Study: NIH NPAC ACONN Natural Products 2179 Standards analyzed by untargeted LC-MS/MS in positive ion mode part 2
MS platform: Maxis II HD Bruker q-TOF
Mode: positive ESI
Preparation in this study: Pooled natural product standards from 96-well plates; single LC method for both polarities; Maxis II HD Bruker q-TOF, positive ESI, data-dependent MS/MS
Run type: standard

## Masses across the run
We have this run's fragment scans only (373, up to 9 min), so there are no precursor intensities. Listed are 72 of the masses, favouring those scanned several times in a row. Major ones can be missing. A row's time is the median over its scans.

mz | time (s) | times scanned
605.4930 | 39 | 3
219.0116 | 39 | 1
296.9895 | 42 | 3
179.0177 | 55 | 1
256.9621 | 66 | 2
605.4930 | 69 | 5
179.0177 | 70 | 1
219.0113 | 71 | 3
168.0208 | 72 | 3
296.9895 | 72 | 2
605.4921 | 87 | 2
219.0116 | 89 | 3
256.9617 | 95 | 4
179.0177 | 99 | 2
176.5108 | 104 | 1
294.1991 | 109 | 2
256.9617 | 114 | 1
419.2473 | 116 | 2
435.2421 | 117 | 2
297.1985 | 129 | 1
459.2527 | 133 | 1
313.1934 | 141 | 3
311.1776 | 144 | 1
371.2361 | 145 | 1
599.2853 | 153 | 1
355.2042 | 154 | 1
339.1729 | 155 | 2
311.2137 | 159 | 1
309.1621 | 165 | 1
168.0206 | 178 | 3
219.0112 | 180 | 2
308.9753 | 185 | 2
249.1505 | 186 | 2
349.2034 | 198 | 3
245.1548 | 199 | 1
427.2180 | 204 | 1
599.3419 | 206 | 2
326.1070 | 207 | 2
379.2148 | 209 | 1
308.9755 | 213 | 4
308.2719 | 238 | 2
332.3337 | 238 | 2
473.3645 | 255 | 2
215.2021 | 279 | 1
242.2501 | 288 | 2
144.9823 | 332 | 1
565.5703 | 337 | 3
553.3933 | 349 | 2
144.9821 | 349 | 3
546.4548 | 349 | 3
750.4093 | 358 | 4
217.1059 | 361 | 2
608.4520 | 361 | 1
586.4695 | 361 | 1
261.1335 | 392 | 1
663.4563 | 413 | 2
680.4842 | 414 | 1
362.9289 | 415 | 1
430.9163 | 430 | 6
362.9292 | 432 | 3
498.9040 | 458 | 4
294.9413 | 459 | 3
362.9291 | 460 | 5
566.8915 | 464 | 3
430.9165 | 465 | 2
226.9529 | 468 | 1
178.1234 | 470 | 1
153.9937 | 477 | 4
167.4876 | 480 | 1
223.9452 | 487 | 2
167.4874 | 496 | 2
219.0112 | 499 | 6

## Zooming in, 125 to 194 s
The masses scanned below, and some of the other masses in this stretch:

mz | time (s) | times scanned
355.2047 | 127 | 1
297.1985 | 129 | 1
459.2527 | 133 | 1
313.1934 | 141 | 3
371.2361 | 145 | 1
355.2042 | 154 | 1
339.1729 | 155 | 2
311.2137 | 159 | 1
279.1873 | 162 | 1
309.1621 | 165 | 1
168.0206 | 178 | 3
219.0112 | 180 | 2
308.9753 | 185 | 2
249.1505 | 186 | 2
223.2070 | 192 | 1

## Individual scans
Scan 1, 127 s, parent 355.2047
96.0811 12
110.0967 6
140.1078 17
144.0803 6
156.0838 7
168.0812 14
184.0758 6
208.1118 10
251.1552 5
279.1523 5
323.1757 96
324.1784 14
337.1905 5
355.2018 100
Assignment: Ion formula C21H27N2O3+; adduct and structure open. Estimated probability 0.97.

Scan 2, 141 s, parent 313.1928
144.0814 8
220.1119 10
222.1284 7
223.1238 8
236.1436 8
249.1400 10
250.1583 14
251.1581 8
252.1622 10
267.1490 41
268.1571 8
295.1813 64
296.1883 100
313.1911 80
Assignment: Ion formula C19H25N2O2+; adduct and structure open. Estimated probability 0.99.

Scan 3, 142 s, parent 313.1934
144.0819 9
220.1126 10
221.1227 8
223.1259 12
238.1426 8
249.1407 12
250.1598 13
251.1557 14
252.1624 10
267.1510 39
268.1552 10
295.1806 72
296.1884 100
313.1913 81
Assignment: Ion formula C19H25N2O2+; adduct and structure open. Estimated probability 0.99.

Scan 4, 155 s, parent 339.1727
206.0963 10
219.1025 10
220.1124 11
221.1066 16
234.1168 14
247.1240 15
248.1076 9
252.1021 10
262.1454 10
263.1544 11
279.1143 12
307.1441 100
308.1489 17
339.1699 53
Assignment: Likely formula C20H22N2O3 ([M+H]+, ion C20H23N2O3+). Estimated probability 0.94.
Candidates for C20H22N2O3 [M+H]+, with the chance of each: Condylocarpine N-oxide, CC=C1C2CC[N+]3([O-])CCC4(C(=Nc5ccccc54)C2C(=O)OC)C13 0.27 | not listed 0.73

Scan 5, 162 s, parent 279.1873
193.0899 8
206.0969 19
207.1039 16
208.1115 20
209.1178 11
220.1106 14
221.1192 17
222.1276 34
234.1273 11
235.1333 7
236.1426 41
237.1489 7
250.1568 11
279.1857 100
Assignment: Likely formula C19H22N2 ([M+H]+, ion C19H23N2+). Estimated probability 0.91.

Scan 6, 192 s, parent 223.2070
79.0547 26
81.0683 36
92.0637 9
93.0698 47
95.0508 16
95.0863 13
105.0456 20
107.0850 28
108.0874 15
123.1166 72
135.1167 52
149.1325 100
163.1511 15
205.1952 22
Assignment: Likely formula C15H26O ([M+H]+, ion C15H27O+). Estimated probability 0.94.

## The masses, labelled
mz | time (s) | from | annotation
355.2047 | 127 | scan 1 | C21H27N2O3+
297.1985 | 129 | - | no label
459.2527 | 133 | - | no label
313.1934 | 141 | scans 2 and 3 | C19H25N2O2+
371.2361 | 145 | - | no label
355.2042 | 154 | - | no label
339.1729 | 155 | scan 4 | probably C20H22N2O3 [M+H]+
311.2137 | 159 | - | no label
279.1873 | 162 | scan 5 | probably C19H22N2 [M+H]+
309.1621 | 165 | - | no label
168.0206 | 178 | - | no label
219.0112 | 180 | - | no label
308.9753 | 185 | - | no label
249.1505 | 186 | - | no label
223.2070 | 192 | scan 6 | probably C15H26O [M+H]+